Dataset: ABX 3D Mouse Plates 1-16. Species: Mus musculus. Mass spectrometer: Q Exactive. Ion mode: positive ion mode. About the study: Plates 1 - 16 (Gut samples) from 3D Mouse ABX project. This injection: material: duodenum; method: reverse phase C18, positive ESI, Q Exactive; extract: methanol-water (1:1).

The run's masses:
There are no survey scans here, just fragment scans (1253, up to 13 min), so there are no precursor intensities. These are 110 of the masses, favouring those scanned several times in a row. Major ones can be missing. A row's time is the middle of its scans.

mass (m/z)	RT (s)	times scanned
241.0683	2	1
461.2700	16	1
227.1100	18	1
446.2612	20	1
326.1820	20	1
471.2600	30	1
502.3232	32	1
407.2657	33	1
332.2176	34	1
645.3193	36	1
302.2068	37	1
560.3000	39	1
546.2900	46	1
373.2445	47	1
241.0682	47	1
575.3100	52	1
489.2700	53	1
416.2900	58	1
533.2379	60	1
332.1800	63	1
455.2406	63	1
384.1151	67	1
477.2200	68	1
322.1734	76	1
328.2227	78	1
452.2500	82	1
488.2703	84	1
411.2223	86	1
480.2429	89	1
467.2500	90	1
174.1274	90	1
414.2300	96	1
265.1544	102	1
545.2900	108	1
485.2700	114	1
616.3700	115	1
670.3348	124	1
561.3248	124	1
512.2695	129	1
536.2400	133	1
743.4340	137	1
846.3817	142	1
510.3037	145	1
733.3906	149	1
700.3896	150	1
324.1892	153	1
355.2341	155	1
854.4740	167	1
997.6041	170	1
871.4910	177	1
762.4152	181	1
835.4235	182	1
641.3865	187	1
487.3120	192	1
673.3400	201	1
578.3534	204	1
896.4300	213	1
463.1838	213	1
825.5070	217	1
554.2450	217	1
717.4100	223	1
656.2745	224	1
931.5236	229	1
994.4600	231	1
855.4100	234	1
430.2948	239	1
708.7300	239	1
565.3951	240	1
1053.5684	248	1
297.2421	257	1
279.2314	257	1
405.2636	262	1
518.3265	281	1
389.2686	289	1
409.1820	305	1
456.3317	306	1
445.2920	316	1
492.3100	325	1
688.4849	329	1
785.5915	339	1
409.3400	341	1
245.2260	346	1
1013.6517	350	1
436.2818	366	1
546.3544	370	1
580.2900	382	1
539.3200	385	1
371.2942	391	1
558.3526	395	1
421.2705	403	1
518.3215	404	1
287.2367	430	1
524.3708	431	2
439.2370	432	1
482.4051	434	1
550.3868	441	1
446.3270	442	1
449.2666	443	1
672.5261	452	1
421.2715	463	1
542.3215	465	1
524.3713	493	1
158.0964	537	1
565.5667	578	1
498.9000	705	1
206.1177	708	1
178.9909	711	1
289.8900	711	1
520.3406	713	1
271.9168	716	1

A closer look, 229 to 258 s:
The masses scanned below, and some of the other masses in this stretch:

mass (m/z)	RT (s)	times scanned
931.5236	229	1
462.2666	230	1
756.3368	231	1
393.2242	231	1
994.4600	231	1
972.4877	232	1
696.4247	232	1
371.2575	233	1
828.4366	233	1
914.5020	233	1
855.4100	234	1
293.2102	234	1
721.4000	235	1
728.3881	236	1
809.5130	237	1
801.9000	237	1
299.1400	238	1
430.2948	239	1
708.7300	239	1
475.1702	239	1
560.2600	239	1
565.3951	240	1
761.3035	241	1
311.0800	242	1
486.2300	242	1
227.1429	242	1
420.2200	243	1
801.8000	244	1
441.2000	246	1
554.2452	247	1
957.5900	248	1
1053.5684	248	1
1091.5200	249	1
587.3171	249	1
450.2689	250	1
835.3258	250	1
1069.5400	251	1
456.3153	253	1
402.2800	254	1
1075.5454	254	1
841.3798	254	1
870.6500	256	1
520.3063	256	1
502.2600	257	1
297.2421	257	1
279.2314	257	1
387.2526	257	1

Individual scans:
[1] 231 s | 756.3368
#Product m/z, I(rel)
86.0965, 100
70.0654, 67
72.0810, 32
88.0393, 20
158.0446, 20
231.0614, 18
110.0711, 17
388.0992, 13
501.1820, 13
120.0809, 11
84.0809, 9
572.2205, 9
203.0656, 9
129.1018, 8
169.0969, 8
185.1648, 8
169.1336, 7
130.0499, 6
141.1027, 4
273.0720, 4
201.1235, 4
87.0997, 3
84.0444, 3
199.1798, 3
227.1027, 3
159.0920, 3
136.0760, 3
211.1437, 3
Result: By mass alone: 169.1336 C9H17N2O+, 130.0499 C5H8NO3+, 120.0809 C8H10N+, 110.0711 C5H8N3+, 88.0393 C3H6NO2+, 86.0965 C5H12N+, 84.0809 C5H10N+, 72.0810 C4H10N+, 70.0654 C4H8N+. Commonly read as 110.0711 (histidine immonium), 86.0965 (leucine or isoleucine immonium), 70.0654 (proline immonium), though other structures fit.

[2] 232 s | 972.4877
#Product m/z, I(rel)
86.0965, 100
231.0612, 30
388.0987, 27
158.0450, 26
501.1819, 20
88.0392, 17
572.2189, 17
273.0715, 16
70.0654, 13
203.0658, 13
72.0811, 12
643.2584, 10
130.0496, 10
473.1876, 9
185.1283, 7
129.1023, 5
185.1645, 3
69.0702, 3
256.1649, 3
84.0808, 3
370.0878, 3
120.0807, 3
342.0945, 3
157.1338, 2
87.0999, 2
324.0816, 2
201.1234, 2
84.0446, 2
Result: Best ion formula, uncertain: C50H67N8O12+. The selected precursor is its M+1 isotope peak. (p = 0.58)

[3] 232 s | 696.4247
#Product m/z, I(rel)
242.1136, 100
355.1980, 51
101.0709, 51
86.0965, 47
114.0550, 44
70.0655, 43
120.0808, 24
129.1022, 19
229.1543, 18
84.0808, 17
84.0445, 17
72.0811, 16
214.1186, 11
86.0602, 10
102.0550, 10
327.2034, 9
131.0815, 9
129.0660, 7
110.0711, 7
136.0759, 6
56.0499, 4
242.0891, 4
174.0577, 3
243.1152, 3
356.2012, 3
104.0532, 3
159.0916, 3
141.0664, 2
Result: Best ion formula, uncertain: C33H58N7O9+. (p = 0.69).
Peak assignments: 70.0655 C4H8N+ | 72.0811 C4H10N+ | 84.0445 C4H6NO+ | 84.0808 C5H10N+ | 86.0602 C4H8NO+ | 86.0965 C5H12N+ | 101.0709 C4H9N2O+ | 102.0550 C4H8NO2+ | 110.0711 C5H8N3+ | 114.0550 C5H8NO2+ | 120.0808 C8H10N+ | 129.0660 C5H9N2O2+ | 131.0815 C5H11N2O2+ | 136.0759 C8H10NO+ | 214.1186 C9H16N3O3+ | 229.1543 C11H21N2O3+ | 242.1136 C10H16N3O4+ | 327.2034 C15H27N4O4+ | 355.1980 C16H27N4O5+

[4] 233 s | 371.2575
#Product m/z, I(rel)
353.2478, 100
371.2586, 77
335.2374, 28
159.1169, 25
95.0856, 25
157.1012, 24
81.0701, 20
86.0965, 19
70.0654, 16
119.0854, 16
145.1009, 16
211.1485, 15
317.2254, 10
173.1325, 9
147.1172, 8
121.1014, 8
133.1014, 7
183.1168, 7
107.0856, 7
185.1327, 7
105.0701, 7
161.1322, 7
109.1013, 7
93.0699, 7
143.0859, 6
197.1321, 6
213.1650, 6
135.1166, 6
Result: Mass differences fit H2O to 353.2478, 2 H2O to 335.2374. By mass alone: 173.1325 C13H17+, 161.1322 C12H17+, 159.1169 C12H15+, 157.1012 C12H13+, 147.1172 C11H15+, 145.1009 C11H13+, 143.0859 C11H11+, 135.1166 C10H15+, 133.1014 C10H13+, 121.1014 C9H13+, 119.0854 C9H11+, 109.1013 C8H13+, 107.0856 C8H11+, 105.0701 C8H9+, 95.0856 C7H11+, 93.0699 C7H9+, 86.0965 C5H12N+, 81.0701 C6H9+, 70.0654 C4H8N+. Commonly read as 86.0965 (leucine or isoleucine immonium), 70.0654 (proline immonium), though other structures fit.

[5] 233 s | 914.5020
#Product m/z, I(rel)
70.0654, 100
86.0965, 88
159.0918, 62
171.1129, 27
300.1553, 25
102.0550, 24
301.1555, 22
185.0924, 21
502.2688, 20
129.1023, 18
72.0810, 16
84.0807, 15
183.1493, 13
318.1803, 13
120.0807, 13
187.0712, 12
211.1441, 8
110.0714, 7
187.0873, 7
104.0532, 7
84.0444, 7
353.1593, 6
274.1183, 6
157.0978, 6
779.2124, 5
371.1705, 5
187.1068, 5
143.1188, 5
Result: Best ion formula, uncertain: C44H68N9O12+. This ion alone may not settle the call. (p = 0.51).
Peak assignments: 70.0654 C4H8N+ | 72.0810 C4H10N+ | 84.0444 C4H6NO+ | 84.0807 C5H10N+ | 86.0965 C5H12N+ | 102.0550 C4H8NO2+ | 110.0714 C5H8N3+ | 120.0807 C8H10N+ | 143.1188 C7H15N2O+ | 157.0978 C7H13N2O2+ | 159.0918 C10H11N2+ | 171.1129 C8H15N2O2+ | 183.1493 C10H19N2O+ | 185.0924 C8H13N2O3+ | 187.0712 C7H11N2O4+ | 187.0873 C11H11N2O+ | 211.1441 C11H19N2O2+ | 274.1183 C14H16N3O3+ | 300.1553 C13H22N3O5+ | 301.1555 C17H21N2O3+ | 318.1803 C17H24N3O3+

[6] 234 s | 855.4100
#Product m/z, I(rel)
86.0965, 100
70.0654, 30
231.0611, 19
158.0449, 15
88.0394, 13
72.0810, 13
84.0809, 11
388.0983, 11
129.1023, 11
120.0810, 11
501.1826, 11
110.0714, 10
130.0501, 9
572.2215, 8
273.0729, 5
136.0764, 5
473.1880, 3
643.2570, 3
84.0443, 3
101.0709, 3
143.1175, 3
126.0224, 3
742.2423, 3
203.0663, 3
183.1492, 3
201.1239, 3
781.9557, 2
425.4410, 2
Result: By mass alone: 158.0449 C6H8NO4+, 130.0501 C5H8NO3+, 120.0810 C8H10N+, 110.0714 C5H8N3+, 88.0394 C3H6NO2+, 86.0965 C5H12N+, 84.0809 C5H10N+, 72.0810 C4H10N+, 70.0654 C4H8N+. Commonly read as 86.0965 (leucine or isoleucine immonium), 70.0654 (proline immonium), though other structures fit.

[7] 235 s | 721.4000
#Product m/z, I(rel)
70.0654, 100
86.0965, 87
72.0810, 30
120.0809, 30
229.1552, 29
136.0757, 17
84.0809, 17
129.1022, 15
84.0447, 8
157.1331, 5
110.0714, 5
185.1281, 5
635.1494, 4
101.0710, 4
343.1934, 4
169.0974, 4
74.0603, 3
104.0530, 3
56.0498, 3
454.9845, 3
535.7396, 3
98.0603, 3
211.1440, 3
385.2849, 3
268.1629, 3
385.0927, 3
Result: Ranked ion formulas (unconfirmed): C48H53N2O4+ 0.18. By mass alone: 136.0757 C8H10NO+, 120.0809 C8H10N+, 110.0714 C5H8N3+, 86.0965 C5H12N+, 84.0809 C5H10N+, 84.0447 C4H6NO+, 72.0810 C4H10N+, 70.0654 C4H8N+. Commonly read as 136.0757 (tyrosine immonium), 120.0809 (phenylalanine immonium), 86.0965 (leucine or isoleucine immonium), though other structures fit.

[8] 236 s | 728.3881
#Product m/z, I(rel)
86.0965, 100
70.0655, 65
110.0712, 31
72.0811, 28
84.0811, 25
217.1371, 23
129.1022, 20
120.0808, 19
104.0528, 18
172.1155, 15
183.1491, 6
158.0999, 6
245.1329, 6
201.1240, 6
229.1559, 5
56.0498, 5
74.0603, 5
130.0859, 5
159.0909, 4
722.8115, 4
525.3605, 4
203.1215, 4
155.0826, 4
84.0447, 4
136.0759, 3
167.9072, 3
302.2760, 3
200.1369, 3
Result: By mass alone: 120.0808 C8H10N+, 110.0712 C5H8N3+, 86.0965 C5H12N+, 84.0811 C5H10N+, 74.0603 C3H8NO+, 72.0811 C4H10N+, 70.0655 C4H8N+, 56.0498 C3H6N+. Commonly read as 120.0808 (phenylalanine immonium), 110.0712 (histidine immonium), 86.0965 (leucine or isoleucine immonium), though other structures fit.

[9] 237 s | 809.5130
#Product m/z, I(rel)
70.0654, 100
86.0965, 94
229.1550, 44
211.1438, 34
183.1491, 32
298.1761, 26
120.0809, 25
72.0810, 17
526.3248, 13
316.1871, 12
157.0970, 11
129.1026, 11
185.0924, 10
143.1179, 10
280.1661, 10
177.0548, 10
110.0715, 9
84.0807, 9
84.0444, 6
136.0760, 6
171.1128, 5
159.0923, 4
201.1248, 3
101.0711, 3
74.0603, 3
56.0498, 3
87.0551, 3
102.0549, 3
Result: Tentatively CCC(C)C(NC(=O)C(N)CO)C(=O)NC(C(=O)N1CCCC1C(=O)NCC(=O)NC(CC(C)C)C(=O)N1CCCC1C(=O)NC(CC(C)C)C(=O)O)C(C)CC or a related isomer (C39H68N8O10, [M+H]+). (p = 0.51).
Peak assignments: 70.0654 C4H8N+ | 72.0810 C4H10N+ | 84.0444 C4H6NO+ | 84.0807 C5H10N+ | 86.0965 C5H12N+ | 110.0715 C5H8N3+ | 120.0809 C8H10N+ | 136.0760 C8H10NO+ | 143.1179 C7H15N2O+ | 157.0970 C7H13N2O2+ | 171.1128 C8H15N2O2+ | 177.0548 C10H9O3+ | 183.1491 C10H19N2O+ | 185.0924 C8H13N2O3+ | 211.1438 C11H19N2O2+ | 229.1550 C11H21N2O3+ | 280.1661 C14H22N3O3+ | 526.3248 C25H44N5O7+

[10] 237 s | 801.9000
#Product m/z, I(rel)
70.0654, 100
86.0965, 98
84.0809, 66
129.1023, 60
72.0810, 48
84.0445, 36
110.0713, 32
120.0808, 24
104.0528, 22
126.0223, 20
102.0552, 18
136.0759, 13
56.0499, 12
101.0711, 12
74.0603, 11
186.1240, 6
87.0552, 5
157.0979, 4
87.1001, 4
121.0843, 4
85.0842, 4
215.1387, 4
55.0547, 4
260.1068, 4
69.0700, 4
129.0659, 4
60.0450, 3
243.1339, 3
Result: By mass alone: 136.0759 C8H10NO+, 120.0808 C8H10N+, 110.0713 C5H8N3+, 102.0552 C4H8NO2+, 101.0711 C4H9N2O+, 86.0965 C5H12N+, 84.0809 C5H10N+, 84.0445 C4H6NO+, 74.0603 C3H8NO+, 72.0810 C4H10N+, 70.0654 C4H8N+, 56.0499 C3H6N+. Commonly read as 120.0808 (phenylalanine immonium), 110.0713 (histidine immonium), 86.0965 (leucine or isoleucine immonium), though other structures fit.

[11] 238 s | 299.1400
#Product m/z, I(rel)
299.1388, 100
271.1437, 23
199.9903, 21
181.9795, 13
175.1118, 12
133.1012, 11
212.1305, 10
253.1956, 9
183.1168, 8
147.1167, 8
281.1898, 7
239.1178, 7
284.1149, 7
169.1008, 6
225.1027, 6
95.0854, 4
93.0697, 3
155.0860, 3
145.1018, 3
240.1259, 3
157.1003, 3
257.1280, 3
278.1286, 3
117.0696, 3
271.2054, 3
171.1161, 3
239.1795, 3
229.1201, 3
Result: Probably not a sample metabolite as such: calcium adduct ion, CaC10H28N2O3Cl+. (p = 0.55)

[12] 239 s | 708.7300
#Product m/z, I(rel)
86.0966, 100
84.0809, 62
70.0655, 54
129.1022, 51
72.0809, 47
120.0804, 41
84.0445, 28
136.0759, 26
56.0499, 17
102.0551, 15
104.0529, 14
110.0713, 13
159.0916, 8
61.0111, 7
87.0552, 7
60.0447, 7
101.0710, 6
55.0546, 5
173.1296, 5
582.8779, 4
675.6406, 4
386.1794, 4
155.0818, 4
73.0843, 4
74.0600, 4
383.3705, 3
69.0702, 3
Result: By mass alone: 159.0916 C10H11N2+, 136.0759 C8H10NO+, 120.0804 C8H10N+, 110.0713 C5H8N3+, 102.0551 C4H8NO2+, 101.0710 C4H9N2O+, 87.0552 C3H7N2O+, 86.0966 C5H12N+, 84.0809 C5H10N+, 84.0445 C4H6NO+, 72.0809 C4H10N+, 70.0655 C4H8N+, 60.0447 C2H6NO+, 56.0499 C3H6N+, 55.0546 C4H7+. Commonly read as 136.0759 (tyrosine immonium), 120.0804 (phenylalanine immonium), 86.0966 (leucine or isoleucine immonium), though other structures fit.

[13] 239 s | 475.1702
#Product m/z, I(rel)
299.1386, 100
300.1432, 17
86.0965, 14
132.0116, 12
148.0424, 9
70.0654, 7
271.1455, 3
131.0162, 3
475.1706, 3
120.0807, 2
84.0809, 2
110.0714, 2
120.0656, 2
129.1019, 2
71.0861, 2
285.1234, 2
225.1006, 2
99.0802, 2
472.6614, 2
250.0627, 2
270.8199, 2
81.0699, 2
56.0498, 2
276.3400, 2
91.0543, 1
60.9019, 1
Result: Mass differences fit C6H8O6 to 299.1386. By mass alone: 86.0965 C5H12N+, 70.0654 C4H8N+.

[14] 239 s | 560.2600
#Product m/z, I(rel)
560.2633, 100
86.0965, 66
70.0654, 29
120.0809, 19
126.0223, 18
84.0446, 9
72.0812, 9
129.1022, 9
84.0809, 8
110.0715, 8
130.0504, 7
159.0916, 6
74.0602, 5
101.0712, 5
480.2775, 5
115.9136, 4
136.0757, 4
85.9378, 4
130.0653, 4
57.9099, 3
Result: By mass alone: 159.0916 C10H11N2+, 136.0757 C8H10NO+, 130.0653 C9H8N+, 130.0504 C5H8NO3+, 120.0809 C8H10N+, 101.0712 C4H9N2O+, 86.0965 C5H12N+, 84.0809 C5H10N+, 84.0446 C4H6NO+, 74.0602 C3H8NO+, 72.0812 C4H10N+, 70.0654 C4H8N+. Commonly read as 120.0809 (phenylalanine immonium), 86.0965 (leucine or isoleucine immonium), 70.0654 (proline immonium), though other structures fit.

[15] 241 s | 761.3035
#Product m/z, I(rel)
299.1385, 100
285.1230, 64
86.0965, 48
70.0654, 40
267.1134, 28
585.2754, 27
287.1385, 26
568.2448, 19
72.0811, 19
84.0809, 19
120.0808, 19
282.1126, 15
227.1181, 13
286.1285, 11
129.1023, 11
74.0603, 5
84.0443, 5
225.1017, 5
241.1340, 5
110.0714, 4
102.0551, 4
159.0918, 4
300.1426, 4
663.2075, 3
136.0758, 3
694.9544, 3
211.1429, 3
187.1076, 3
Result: Tentatively C=CC1=C(C)C(=CC2=NC(Cc3[nH]c(C=C4NC(=O)C(C)=C4C=C)c(C)c3CCC(=O)OC3OC(C(=O)O)C(O)C(O)C3O)C(CCC(=O)O)=C2C)NC1=O or a related isomer (C39H44N4O12, [M+H]+). (p = 0.51).
Peak assignments: 70.0654 C4H8N+ | 72.0811 C4H10N+ | 74.0603 C3H8NO+ | 84.0443 C4H6NO+ | 84.0809 C5H10N+ | 86.0965 C5H12N+ | 110.0714 C5H8N3+ | 120.0808 C8H10N+ | 225.1017 C14H13N2O+ | 227.1181 C14H15N2O+ | 241.1340 C15H17N2O+ | 267.1134 C16H15N2O2+ | 282.1126 C17H16NO3+ | 285.1230 C16H17N2O3+ | 287.1385 C16H19N2O3+ | 299.1385 C17H19N2O3+ | 568.2448 C33H34N3O6+
Ranked candidates for C39H44N4O12 [M+H]+: C=CC1=C(C)C(=CC2=NC(Cc3[nH]c(C=C4NC(=O)C(C)=C4C=C)c(C)c3CCC(=O)OC3OC(C(=O)O)C(O)C(O)C3O)C(CCC(=O)O)=C2C)NC1=O: 24% | Bilirubin glucuronide, C=CC1=C(C)C(=Cc2[nH]c(Cc3[nH]c(C=C4NC(=O)C(C)=C4C=C)c(C)c3CCC(=O)O)c(CCC(=O)OC3OC(C(=O)O)C(O)C(O)C3O)c2C)NC1=O: 21% | C=CC1=C(C)C(=Cc2[nH]c(Cc3[nH]c(C=C4NC(=O)C(C)=C4C=C)c(C)c3CCC(=O)OC3C(O)C(O)OC(C(=O)O)C3O)c(CCC(=O)O)c2C)NC1=O: 4% | C=CC1=C(C)C(=Cc2[nH]c(Cc3[nH]c(C=C4NC(=O)C(C)=C4C=C)c(C)c3CCC(=O)O)c(CCC(=O)OC3C(O)C(O)OC(C(=O)O)C3O)c2C)NC1=O: 4% | none of these: 47%

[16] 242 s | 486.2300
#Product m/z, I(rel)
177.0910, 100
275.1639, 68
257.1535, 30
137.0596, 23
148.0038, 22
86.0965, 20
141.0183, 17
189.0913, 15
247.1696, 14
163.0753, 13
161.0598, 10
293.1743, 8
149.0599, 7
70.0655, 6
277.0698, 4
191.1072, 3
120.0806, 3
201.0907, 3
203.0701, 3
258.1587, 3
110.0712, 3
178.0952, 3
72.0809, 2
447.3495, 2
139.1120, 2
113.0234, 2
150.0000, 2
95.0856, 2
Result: By mass alone: 86.0965 C5H12N+, 70.0655 C4H8N+. Commonly read as 86.0965 (leucine or isoleucine immonium), though other structures fit.

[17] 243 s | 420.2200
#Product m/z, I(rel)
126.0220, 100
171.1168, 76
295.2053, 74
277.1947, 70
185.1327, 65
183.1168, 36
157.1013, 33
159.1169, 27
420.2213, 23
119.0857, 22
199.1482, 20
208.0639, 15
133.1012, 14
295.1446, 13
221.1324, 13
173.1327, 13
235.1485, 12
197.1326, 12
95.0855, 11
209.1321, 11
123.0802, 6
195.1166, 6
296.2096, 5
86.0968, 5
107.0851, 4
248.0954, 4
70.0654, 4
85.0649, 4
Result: Ranked ion formulas (unconfirmed): C23H34NO4S+ 0.67; C26H31ClN3+ 0.33. Top candidate: [M+H]+ of C23H33NO4S. If C23H34NO4S+: fragments: 295.2053 C21H27O+, 277.1947 C21H25+, 248.0954 C10H18NO4S+, 235.1485 C18H19+, 221.1324 C17H17+, 209.1321 C16H17+, 208.0639 C7H14NO4S+, 199.1482 C15H19+, 197.1326 C15H17+, 195.1166 C15H15+, 185.1327 C14H17+, 183.1168 C14H15+, 173.1327 C13H17+, 171.1168 C13H15+, 159.1169 C12H15+, 157.1013 C12H13+, 133.1012 C10H13+, 126.0220 C2H8NO3S+, 123.0802 C8H11O+, 119.0857 C9H11+, 107.0851 C8H11+, 95.0855 C7H11+, 86.0968 C5H12N+, 70.0654 C4H8N+.

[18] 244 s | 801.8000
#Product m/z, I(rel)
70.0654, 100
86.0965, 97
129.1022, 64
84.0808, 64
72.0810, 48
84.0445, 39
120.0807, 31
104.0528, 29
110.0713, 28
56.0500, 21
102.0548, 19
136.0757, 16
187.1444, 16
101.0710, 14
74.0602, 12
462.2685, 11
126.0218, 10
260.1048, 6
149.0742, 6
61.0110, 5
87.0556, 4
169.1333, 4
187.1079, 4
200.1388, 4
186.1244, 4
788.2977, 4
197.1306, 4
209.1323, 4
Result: By mass alone: 136.0757 C8H10NO+, 120.0807 C8H10N+, 110.0713 C5H8N3+, 102.0548 C4H8NO2+, 101.0710 C4H9N2O+, 86.0965 C5H12N+, 84.0808 C5H10N+, 84.0445 C4H6NO+, 74.0602 C3H8NO+, 72.0810 C4H10N+, 70.0654 C4H8N+, 56.0500 C3H6N+. Commonly read as 136.0757 (tyrosine immonium), 120.0807 (phenylalanine immonium), 110.0713 (histidine immonium), though other structures fit.

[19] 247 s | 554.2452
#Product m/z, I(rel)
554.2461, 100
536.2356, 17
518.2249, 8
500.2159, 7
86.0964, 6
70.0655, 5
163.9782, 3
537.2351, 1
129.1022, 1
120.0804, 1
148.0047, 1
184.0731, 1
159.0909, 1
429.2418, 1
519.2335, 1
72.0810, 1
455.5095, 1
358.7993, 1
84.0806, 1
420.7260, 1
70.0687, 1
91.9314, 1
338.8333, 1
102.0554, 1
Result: Mass differences fit H2O to 536.2356, 2 H2O to 518.2249. By mass alone: 120.0804 C8H10N+, 86.0964 C5H12N+, 70.0655 C4H8N+. Commonly read as 70.0655 (proline immonium), though other structures fit.

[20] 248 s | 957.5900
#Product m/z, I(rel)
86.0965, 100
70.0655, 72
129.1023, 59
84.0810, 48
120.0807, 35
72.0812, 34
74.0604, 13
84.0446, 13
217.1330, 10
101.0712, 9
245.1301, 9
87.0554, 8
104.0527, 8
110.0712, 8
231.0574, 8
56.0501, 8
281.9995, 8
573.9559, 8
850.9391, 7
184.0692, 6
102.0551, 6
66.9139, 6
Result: Best ion formula, uncertain: C48H82N6NaO12+. This ion alone may not settle the call. (p = 0.59).
Peak assignments: 56.0501 C3H6N+ | 70.0655 C4H8N+ | 72.0812 C4H10N+ | 74.0604 C3H8NO+ | 84.0446 C4H6NO+ | 84.0810 C5H10N+ | 86.0965 C5H12N+ | 87.0554 C3H7N2O+ | 101.0712 C4H9N2O+ | 102.0551 C4H8NO2+ | 110.0712 C5H8N3+ | 120.0807 C8H10N+ | 184.0692 C5H11N3NaO3+ | 217.1330 C13H17N2O+

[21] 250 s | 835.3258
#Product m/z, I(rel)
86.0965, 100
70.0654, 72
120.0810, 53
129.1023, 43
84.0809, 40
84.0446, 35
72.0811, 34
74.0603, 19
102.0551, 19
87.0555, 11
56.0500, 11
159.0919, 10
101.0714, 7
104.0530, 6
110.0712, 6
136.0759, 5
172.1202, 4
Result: By mass alone: 159.0919 C10H11N2+, 136.0759 C8H10NO+, 120.0810 C8H10N+, 110.0712 C5H8N3+, 102.0551 C4H8NO2+, 101.0714 C4H9N2O+, 87.0555 C3H7N2O+, 86.0965 C5H12N+, 84.0809 C5H10N+, 84.0446 C4H6NO+, 74.0603 C3H8NO+, 72.0811 C4H10N+, 70.0654 C4H8N+, 56.0500 C3H6N+. Commonly read as 120.0810 (phenylalanine immonium), 86.0965 (leucine or isoleucine immonium), 84.0809 (lysine or pipecolate immonium), though other structures fit.

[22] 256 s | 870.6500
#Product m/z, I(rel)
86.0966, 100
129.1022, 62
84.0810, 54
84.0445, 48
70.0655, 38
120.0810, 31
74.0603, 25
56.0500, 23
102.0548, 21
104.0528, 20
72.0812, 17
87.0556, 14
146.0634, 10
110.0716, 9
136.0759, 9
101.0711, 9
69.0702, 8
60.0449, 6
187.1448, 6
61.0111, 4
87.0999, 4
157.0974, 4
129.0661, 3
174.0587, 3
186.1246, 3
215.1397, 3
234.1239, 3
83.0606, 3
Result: By mass alone: 136.0759 C8H10NO+, 120.0810 C8H10N+, 102.0548 C4H8NO2+, 101.0711 C4H9N2O+, 87.0556 C3H7N2O+, 86.0966 C5H12N+, 84.0810 C5H10N+, 84.0445 C4H6NO+, 74.0603 C3H8NO+, 72.0812 C4H10N+, 70.0655 C4H8N+, 69.0702 C5H9+, 60.0449 C2H6NO+, 56.0500 C3H6N+. Commonly read as 120.0810 (phenylalanine immonium), 86.0966 (leucine or isoleucine immonium), 84.0810 (lysine or pipecolate immonium), though other structures fit.

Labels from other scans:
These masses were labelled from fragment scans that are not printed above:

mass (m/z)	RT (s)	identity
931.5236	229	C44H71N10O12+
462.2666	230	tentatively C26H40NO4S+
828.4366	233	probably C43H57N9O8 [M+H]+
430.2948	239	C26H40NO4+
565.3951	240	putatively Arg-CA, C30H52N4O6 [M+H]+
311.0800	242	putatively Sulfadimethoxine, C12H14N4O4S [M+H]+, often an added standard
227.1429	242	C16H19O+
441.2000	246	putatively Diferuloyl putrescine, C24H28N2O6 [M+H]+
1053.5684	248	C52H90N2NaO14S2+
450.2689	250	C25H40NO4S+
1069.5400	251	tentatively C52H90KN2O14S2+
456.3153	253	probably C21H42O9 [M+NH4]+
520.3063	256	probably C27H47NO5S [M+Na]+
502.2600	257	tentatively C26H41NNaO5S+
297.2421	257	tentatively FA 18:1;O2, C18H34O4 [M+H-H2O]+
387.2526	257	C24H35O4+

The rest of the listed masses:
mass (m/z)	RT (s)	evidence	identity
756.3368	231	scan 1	no label
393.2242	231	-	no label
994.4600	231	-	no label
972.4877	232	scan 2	perhaps an isotope peak of C50H67N8O12+
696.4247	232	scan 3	tentatively C33H58N7O9+
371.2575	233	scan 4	no label
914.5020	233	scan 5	tentatively C44H68N9O12+
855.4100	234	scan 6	no label
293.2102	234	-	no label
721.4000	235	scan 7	no label
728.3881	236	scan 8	no label
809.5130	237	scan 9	tentatively CCC(C)C(NC(=O)C(N)CO)C(=O)NC(C(=O)N1CCCC1C(=O)NCC(=O)NC(CC(C)C)C(=O)N1CCCC1C(=O)NC(CC(C)C)C(=O)O)C(C)CC or an isomer, C39H68N8O10 [M+H]+
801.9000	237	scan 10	no label
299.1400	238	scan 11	probably a calcium adduct ion
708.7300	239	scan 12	no label
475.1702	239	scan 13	no label
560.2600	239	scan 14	no label
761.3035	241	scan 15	tentatively C=CC1=C(C)C(=CC2=NC(Cc3[nH]c(C=C4NC(=O)C(C)=C4C=C)c(C)c3CCC(=O)OC3OC(C(=O)O)C(O)C(O)C3O)C(CCC(=O)O)=C2C)NC1=O or an isomer, C39H44N4O12 [M+H]+
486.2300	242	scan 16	no label
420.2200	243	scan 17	no label
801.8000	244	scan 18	no label
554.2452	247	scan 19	no label
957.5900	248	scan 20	tentatively C48H82N6NaO12+
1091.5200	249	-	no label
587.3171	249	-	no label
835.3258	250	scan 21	no label
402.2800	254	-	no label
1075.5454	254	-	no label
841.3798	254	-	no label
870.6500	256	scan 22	no label
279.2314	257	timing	probably [M+H-2H2O]+ of the molecule that gives 297.2421 (tentatively FA 18:1;O2)

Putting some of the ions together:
- At 257 s, 2 masses probably come from one molecule, tentatively FA 18:1;O2 (C18H34O4): 297.2421 [M+H-H2O]+ and 279.2314 [M+H-2H2O]+.